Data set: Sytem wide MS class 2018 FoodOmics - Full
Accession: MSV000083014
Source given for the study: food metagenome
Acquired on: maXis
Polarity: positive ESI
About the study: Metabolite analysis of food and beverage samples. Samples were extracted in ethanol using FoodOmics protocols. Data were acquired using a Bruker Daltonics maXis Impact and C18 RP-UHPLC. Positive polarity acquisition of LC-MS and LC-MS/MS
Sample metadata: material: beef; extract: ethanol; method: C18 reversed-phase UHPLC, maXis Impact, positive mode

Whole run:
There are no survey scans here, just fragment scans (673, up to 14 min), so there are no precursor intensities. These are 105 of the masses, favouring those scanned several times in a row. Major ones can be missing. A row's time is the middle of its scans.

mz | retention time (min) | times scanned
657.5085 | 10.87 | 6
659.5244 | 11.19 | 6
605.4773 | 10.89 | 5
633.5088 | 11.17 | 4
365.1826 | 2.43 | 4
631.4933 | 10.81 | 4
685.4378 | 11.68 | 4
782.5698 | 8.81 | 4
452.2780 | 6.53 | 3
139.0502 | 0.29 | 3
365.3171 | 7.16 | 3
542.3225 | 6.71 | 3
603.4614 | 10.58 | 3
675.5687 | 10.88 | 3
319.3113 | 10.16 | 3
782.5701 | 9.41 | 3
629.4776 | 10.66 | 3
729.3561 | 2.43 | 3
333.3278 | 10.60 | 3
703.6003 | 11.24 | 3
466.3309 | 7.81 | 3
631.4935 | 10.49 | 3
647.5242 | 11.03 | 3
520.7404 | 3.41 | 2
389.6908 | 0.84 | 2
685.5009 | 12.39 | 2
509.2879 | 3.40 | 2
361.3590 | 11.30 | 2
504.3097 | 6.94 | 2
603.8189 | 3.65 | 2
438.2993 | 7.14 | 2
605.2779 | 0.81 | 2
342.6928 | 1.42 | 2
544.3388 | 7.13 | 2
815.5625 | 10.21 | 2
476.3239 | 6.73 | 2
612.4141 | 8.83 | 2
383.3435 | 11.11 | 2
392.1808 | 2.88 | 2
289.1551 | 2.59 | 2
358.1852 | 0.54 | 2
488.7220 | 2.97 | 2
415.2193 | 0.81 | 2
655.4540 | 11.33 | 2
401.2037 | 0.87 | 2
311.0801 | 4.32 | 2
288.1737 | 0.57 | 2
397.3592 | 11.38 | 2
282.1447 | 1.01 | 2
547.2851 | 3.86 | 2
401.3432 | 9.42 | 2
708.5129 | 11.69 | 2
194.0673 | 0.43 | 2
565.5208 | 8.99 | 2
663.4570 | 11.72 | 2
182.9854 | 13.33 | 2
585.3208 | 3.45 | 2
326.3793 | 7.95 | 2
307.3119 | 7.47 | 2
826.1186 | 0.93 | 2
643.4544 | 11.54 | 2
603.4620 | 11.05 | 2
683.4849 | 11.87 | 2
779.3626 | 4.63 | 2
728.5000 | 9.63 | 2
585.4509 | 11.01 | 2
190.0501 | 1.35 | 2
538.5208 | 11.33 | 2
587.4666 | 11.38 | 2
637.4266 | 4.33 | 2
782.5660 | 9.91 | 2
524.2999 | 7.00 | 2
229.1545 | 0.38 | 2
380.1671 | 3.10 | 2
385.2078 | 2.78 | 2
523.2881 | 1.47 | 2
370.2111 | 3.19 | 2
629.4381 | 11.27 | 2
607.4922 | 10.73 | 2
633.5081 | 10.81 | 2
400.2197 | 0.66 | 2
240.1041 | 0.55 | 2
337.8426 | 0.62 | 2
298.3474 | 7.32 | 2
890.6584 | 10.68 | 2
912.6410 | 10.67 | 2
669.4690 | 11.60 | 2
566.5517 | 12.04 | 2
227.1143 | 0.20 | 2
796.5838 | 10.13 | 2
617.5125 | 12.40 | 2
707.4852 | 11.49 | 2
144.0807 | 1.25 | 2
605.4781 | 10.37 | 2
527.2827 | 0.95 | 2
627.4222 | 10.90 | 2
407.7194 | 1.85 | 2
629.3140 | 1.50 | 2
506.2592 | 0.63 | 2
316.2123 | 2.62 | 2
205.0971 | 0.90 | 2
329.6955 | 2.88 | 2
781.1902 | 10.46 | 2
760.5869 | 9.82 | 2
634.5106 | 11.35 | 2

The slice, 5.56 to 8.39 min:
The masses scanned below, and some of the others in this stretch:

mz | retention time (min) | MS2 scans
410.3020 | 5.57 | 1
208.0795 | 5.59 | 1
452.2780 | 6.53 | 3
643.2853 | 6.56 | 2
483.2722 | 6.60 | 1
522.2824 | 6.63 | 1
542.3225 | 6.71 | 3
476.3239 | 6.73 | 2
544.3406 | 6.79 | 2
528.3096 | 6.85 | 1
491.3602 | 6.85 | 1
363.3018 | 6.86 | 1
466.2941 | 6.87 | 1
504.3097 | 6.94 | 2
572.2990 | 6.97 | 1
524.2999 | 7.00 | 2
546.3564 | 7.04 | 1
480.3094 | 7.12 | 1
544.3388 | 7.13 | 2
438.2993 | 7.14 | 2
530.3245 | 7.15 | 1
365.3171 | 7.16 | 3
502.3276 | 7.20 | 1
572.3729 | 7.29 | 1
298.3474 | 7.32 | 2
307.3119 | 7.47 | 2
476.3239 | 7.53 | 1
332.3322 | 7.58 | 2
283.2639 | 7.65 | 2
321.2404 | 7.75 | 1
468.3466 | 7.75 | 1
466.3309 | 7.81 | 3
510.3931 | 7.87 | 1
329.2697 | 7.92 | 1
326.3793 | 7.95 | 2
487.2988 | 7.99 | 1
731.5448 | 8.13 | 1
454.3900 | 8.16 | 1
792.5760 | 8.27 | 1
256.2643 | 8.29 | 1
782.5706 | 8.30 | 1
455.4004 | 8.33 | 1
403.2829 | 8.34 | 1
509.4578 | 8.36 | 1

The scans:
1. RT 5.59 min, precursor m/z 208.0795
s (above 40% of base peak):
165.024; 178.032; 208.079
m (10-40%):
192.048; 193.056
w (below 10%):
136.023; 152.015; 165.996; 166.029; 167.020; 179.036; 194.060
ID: C11H14NOS+; most likely C11H13NOS as [M+H]+. No structure assigned.
Assigned peaks:
  165.024 C8H7NOS+•
  178.032 C9H8NOS+ (C2H6 lost)
  192.048 C10H10NOS+ (CH4 lost)
  193.056 C10H11NOS+•
  208.079 C11H14NOS+ precursor

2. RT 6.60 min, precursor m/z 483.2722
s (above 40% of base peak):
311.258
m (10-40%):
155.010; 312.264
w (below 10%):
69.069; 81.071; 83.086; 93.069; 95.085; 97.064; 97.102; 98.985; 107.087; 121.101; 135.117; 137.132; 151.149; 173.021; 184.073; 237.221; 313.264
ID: C22H44O9P+; most likely C22H43O9P as [M+H]+. No structure assigned. Class: Glycerophospholipids.
Assigned peaks:
  98.985 H4O4P+
  155.010 C3H8O5P+
  173.021 C3H10O6P+
  311.258 C19H35O3+

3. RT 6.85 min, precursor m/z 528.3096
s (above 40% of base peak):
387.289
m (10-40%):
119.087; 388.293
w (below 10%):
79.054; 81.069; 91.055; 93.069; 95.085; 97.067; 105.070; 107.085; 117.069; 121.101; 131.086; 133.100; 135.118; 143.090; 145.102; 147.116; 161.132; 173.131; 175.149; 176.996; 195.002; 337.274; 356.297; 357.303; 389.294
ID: Lipid: LPE 22:5 (C27H46NO7P, [M+H]+). The chain is known only by its carbons and double bonds.
Assigned peaks:
  91.055 C7H7+
  93.069 C7H9+
  95.085 C7H11+
  105.070 C8H9+
  119.087 C9H11+
  121.101 C9H13+
  131.086 C10H11+
  135.118 C10H15+
  145.102 C11H13+
  176.996 C5H6O5P+
  337.274 C21H37O3+
  356.297 C24H38NO+
  387.289 C25H39O3+

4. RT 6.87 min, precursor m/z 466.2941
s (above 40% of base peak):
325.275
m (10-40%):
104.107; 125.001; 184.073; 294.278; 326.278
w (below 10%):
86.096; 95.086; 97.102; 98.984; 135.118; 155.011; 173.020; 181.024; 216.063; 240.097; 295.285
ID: Composition C22H45NO7P+; not identified further. Class: Glycerophospholipids.
Assigned peaks:
  86.096 C5H12N+
  97.102 C7H13+
  104.107 C5H14NO+
  125.001 C2H6O4P+
  184.073 C5H15NO4P+
  325.275 C20H37O3+

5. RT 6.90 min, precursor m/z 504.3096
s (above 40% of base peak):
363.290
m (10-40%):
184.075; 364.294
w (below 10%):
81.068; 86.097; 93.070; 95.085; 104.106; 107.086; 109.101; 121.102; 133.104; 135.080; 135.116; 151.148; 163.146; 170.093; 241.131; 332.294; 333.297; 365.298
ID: Composition C25H47NO7P+; not identified further. Class: Glycerophospholipids.
Assigned peaks:
  95.085 C7H11+
  104.106 C5H14NO+
  109.101 C8H13+
  332.294 C22H38NO+
  363.290 C23H39O3+

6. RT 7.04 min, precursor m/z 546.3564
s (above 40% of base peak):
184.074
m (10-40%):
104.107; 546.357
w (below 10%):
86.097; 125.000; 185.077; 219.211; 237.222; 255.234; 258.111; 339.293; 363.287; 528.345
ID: Fragments are those of a lysophosphatidylcholine. Mass fits LPC 20:3, C28H52NO7P, as [M+H]+.
Assigned peaks:
  104.107 C5H14NO+
  125.000 C2H6O4P+
  184.074 C5H15NO4P+
  237.222 C16H29O+
  546.357 C28H53NO7P+ precursor

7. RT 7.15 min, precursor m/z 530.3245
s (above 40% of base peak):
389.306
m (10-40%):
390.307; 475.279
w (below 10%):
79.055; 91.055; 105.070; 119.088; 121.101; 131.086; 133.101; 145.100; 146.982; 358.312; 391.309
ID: Composition C27H49NO7P+; not identified further. Class: Glycerophospholipids.
Assigned peaks:
  79.055 C6H7+
  105.070 C8H9+
  121.101 C9H13+
  131.086 C10H11+
  133.101 C10H13+
  358.312 C24H40NO+
  389.306 C25H41O3+

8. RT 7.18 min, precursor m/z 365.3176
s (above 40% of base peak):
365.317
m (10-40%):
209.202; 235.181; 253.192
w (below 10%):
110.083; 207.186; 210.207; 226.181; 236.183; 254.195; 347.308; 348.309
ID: Composition C22H41N2O2+; not identified further.
Assigned peaks:
  207.186 C13H23N2+
  209.202 C13H25N2+
  235.181 C14H23N2O+
  253.192 C14H25N2O2+
  347.308 C22H39N2O+ (H2O lost)
  365.317 C22H41N2O2+ precursor

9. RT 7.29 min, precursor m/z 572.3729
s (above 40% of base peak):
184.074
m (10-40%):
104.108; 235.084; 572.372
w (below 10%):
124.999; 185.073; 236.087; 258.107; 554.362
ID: [M+H]+ of LPC 22:4, C30H54NO7P (rule-based lipid annotation). The chain is known only by its carbons and double bonds.
Assigned peaks:
  104.108 C5H14NO+
  184.074 C5H15NO4P+
  235.084 C12H13NO4+•
  572.372 C30H55NO7P+ precursor

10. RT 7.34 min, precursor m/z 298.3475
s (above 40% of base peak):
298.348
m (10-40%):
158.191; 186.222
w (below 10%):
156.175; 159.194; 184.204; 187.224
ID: Composition C20H44N+; not identified further. Class: Organonitrogen compounds.
Assigned peaks:
  156.175 C10H22N+
  158.191 C10H24N+
  186.222 C12H28N+
  298.348 C20H44N+ precursor

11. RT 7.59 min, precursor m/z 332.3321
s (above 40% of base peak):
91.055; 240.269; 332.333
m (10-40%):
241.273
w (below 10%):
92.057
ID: Benzyl-dimethyl-tetradecylammonium, CCCCCCCCCCCCCC[N+](C)(C)Cc1ccccc1 or a close isomer (C23H42N, [M]+). Class: Benzene and substituted derivatives.
Assigned peaks:
  91.055 C7H7+
  240.269 C16H34N+ (C7H8 lost)
  332.333 C23H42N+ precursor

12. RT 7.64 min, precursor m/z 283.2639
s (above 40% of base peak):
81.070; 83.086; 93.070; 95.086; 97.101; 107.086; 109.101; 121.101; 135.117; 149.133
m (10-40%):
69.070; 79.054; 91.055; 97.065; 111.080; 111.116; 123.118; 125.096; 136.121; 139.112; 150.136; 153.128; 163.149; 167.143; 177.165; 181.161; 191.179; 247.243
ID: Composition C18H35O2+; not identified further. Class: Fatty Acyls.
Assigned peaks:
  69.070 C5H9+
  79.054 C6H7+
  81.070 C6H9+
  83.086 C6H11+
  91.055 C7H7+
  93.070 C7H9+
  95.086 C7H11+
  97.065 C6H9O+
  97.101 C7H13+
  107.086 C8H11+
  109.101 C8H13+
  111.080 C7H11O+
  111.116 C8H15+
  121.101 C9H13+
  123.118 C9H15+
  125.096 C8H13O+
  135.117 C10H15+
  139.112 C9H15O+
  149.133 C11H17+
  153.128 C10H17O+
  167.143 C11H19O+
  247.243 C18H31+ (2 H2O lost)

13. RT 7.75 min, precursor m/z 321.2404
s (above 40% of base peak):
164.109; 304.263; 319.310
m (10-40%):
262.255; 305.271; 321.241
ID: Composition C18H34NaO3+; not identified further. Another ion of the same compound would help confirm this.

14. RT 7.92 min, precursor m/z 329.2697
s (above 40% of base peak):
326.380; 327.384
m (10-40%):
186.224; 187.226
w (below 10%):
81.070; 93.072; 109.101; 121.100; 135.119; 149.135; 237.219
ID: Tentative composition C19H37O4+. This spectrum alone may not be enough to confirm it. Some main peaks are unassigned, so the spectrum may be mixed.

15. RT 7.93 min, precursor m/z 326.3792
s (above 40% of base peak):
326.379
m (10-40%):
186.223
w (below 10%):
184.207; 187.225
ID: Didecyl-dimethylammonium, CCCCCCCCCC[N+](C)(C)CCCCCCCCCC or a close isomer (C22H48N, [M]+). Class: Organonitrogen compounds.
Assigned peaks:
  184.207 C12H26N+
  186.223 C12H28N+
  326.379 C22H48N+ precursor

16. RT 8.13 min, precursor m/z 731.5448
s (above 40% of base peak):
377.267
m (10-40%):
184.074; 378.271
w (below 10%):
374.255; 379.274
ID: Composition C42H76NaO8+; not identified further.

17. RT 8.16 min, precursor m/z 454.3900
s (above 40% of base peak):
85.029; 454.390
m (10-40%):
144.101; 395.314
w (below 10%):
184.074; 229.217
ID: Level 3: CAR 20:1 | C27H51NO4 | [M+H]+. The chain is known only by its carbons and double bonds.
Assigned peaks:
  85.029 C4H5O2+
  144.101 C7H14NO2+
  229.217 C14H29O2+
  454.390 C27H52NO4+ precursor

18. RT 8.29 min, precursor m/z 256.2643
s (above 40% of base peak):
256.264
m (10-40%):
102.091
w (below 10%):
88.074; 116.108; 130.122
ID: Tentatively Palmitamide, CCCCCCCCCCCCCCCC(N)=O or a related isomer (C16H33NO, [M+H]+). Class: Fatty Acyls.
Candidates for C16H33NO [M+H]+, with the chance of each:
  0.49 Palmitamide, CCCCCCCCCCCCCCCC(N)=O
  0.05 N-methylpentadecanamide, CCCCCCCCCCCCCCC(=O)NC
  0.46 not listed
Assigned peaks:
  102.091 C5H12NO+
  116.108 C6H14NO+
  130.122 C7H16NO+
  256.264 C16H34NO+ precursor

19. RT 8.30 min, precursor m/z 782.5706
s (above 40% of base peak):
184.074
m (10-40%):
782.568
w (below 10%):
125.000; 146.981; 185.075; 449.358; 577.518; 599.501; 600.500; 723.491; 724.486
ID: Composition C42H82NNaO8P+; not identified further. Class: Glycerophospholipids.
Assigned peaks:
  146.981 C2H5NaO4P+
  599.501 C37H68NaO4+
  723.491 C39H73NaO8P+ (C3H9N lost)
  724.486 C38H72NNaO8P+ (C4H10 lost)
  782.568 C42H82NNaO8P+ precursor

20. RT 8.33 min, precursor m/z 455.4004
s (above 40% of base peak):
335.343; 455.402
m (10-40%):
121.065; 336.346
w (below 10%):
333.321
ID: Tentative composition C30H51N2O+.
Assigned peaks:
  121.065 C8H9O+
  335.343 C22H43N2+
  455.402 C30H51N2O+ precursor

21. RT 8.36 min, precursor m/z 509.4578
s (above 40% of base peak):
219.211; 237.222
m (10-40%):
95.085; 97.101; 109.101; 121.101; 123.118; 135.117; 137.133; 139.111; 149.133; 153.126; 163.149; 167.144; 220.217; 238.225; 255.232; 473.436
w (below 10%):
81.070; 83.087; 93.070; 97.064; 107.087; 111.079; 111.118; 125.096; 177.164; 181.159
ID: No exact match. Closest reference: *OC(CC=CCCCCCCCC(=O)O)CCCCCC with * = one 16:1 acyl chain ([M+H]+ 535.4721), shifted by -26.0157 (-C2H2). That gives C32H60O4 ([M+H]+). The link is tentative.
Assigned peaks:
  121.101 C9H13+
  123.118 C9H15+
  125.096 C8H13O+
  135.117 C10H15+
  137.133 C10H17+
  139.111 C9H15O+
  149.133 C11H17+
  163.149 C12H19+
  167.144 C11H19O+
  177.164 C13H21+
  181.159 C12H21O+
  219.211 C16H27+
  237.222 C16H29O+
  255.232 C16H31O2+

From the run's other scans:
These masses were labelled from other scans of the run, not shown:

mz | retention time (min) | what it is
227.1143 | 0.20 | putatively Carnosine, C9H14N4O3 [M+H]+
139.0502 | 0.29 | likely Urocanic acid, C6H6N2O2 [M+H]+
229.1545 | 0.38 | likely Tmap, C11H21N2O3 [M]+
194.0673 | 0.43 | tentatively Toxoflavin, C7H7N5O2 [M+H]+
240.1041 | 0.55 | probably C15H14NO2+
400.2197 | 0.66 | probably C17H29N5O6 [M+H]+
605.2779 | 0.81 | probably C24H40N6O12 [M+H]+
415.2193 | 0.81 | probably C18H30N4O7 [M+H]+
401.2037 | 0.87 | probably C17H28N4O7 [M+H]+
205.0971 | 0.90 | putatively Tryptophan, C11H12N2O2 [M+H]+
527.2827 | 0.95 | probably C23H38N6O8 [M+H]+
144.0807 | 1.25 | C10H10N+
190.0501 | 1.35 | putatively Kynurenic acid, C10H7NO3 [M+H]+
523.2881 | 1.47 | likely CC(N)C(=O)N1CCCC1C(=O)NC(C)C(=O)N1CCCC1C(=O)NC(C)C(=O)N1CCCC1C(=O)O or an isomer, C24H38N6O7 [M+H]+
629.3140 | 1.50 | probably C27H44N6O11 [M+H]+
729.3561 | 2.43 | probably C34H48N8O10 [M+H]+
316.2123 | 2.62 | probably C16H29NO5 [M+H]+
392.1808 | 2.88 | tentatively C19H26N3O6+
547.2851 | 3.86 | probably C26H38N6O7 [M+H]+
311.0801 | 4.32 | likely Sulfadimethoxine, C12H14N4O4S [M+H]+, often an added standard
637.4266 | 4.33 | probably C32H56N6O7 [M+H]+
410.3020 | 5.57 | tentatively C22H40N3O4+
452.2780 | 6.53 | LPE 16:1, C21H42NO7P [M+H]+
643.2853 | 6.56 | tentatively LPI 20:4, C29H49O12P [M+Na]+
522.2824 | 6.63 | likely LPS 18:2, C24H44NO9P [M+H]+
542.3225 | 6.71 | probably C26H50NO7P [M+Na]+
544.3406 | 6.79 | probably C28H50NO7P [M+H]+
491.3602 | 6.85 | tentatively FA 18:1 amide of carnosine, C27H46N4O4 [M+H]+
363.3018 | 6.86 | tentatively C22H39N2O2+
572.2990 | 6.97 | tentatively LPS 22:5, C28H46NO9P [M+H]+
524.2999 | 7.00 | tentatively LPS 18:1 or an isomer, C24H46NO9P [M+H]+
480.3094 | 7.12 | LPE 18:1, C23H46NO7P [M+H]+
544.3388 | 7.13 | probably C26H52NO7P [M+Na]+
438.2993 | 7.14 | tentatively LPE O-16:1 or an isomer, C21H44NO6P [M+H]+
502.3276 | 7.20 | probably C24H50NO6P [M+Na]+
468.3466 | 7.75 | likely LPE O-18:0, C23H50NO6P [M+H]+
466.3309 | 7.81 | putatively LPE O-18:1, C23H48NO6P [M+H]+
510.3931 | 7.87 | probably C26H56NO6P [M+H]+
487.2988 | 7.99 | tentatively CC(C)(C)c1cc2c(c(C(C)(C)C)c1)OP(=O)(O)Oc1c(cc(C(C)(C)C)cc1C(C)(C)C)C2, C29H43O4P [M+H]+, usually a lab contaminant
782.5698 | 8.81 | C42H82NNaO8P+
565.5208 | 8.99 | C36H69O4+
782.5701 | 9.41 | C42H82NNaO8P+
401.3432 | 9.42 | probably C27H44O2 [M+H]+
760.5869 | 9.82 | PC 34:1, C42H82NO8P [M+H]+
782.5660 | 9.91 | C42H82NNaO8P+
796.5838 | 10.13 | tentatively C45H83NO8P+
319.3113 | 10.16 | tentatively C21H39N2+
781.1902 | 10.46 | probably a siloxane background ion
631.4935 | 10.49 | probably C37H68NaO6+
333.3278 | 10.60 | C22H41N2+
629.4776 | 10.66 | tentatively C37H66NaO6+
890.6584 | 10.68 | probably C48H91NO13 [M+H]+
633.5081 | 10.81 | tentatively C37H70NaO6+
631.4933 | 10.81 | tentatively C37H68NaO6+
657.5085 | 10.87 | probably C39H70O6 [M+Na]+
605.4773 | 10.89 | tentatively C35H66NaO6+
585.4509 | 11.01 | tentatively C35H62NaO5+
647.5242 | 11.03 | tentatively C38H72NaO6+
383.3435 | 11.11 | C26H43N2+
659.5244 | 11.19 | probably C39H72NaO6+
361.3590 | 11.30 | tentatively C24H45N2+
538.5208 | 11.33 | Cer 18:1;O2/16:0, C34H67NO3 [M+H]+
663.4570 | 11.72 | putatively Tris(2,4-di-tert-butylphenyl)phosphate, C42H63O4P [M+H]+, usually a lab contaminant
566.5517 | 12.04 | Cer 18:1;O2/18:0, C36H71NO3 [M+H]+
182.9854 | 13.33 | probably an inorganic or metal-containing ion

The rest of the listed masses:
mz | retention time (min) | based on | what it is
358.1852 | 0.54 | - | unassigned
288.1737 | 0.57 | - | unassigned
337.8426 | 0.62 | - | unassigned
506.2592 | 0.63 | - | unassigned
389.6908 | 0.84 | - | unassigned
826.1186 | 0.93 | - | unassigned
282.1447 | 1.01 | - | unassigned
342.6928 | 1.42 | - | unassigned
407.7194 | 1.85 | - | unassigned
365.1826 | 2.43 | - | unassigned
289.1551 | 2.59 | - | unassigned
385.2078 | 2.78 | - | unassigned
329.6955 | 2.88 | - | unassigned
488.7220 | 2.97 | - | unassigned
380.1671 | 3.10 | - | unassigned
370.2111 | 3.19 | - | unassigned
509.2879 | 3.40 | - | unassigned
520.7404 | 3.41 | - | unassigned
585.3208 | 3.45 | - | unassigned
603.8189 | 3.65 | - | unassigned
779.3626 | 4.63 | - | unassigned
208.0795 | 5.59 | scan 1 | probably C11H13NOS [M+H]+
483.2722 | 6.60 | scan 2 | probably C22H43O9P [M+H]+
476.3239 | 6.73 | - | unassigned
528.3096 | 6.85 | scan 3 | LPE 22:5, C27H46NO7P [M+H]+
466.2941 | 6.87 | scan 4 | C22H45NO7P+
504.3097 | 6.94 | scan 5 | C25H47NO7P+
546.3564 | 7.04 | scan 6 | LPC 20:3, C28H52NO7P [M+H]+
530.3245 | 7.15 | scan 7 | C27H49NO7P+
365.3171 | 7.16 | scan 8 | C22H41N2O2+
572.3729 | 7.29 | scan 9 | LPC 22:4, C30H54NO7P [M+H]+
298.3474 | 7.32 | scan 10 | C20H44N+
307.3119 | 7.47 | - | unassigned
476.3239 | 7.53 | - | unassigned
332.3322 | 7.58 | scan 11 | Benzyl-dimethyl-tetradecylammonium or an isomer, C23H42N [M]+, usually a lab contaminant
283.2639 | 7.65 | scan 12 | C18H35O2+
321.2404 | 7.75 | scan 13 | probably C18H34NaO3+
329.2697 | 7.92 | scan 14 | tentatively C19H37O4+ (the spectrum may be mixed)
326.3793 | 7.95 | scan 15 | Didecyl-dimethylammonium or an isomer, C22H48N [M]+, usually a lab contaminant
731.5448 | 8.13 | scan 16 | C42H76NaO8+
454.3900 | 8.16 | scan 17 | CAR 20:1, C27H51NO4 [M+H]+
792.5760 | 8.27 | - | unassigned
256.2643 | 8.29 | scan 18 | tentatively Palmitamide or an isomer, C16H33NO [M+H]+, usually a lab contaminant
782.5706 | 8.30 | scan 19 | C42H82NNaO8P+
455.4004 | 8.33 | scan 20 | tentatively C30H51N2O+
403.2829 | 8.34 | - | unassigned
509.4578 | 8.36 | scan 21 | probably C32H60O4 [M+H]+
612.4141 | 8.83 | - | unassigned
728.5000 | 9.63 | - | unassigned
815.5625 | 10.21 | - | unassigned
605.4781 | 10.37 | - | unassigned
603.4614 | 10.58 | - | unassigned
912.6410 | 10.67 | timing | probably [M+Na]+ of the molecule that gives 890.6584 (C48H91NO13)
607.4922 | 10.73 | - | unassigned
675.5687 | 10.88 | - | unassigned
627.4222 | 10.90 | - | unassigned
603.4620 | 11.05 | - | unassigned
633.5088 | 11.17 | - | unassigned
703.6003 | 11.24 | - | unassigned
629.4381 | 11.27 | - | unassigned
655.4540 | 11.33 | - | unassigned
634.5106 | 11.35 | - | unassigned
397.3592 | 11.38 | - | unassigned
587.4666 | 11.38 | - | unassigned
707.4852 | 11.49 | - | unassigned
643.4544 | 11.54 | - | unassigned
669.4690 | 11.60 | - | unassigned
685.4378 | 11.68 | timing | probably [M+Na]+ of the molecule that gives 663.4570 (putatively Tris(2,4-di-tert-butylphenyl)phosphate), usually a lab contaminant
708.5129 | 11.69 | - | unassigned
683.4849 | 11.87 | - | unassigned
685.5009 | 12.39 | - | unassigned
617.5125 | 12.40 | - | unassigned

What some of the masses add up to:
- At 10.68 min, 2 masses probably come from one molecule, C48H91NO13: 890.6584 [M+H]+ and 912.6410 [M+Na]+.
- At 11.72 min, 2 masses probably come from one molecule, putatively Tris(2,4-di-tert-butylphenyl)phosphate (C42H63O4P), usually a lab contaminant: 663.4570 [M+H]+ and 685.4378 [M+Na]+.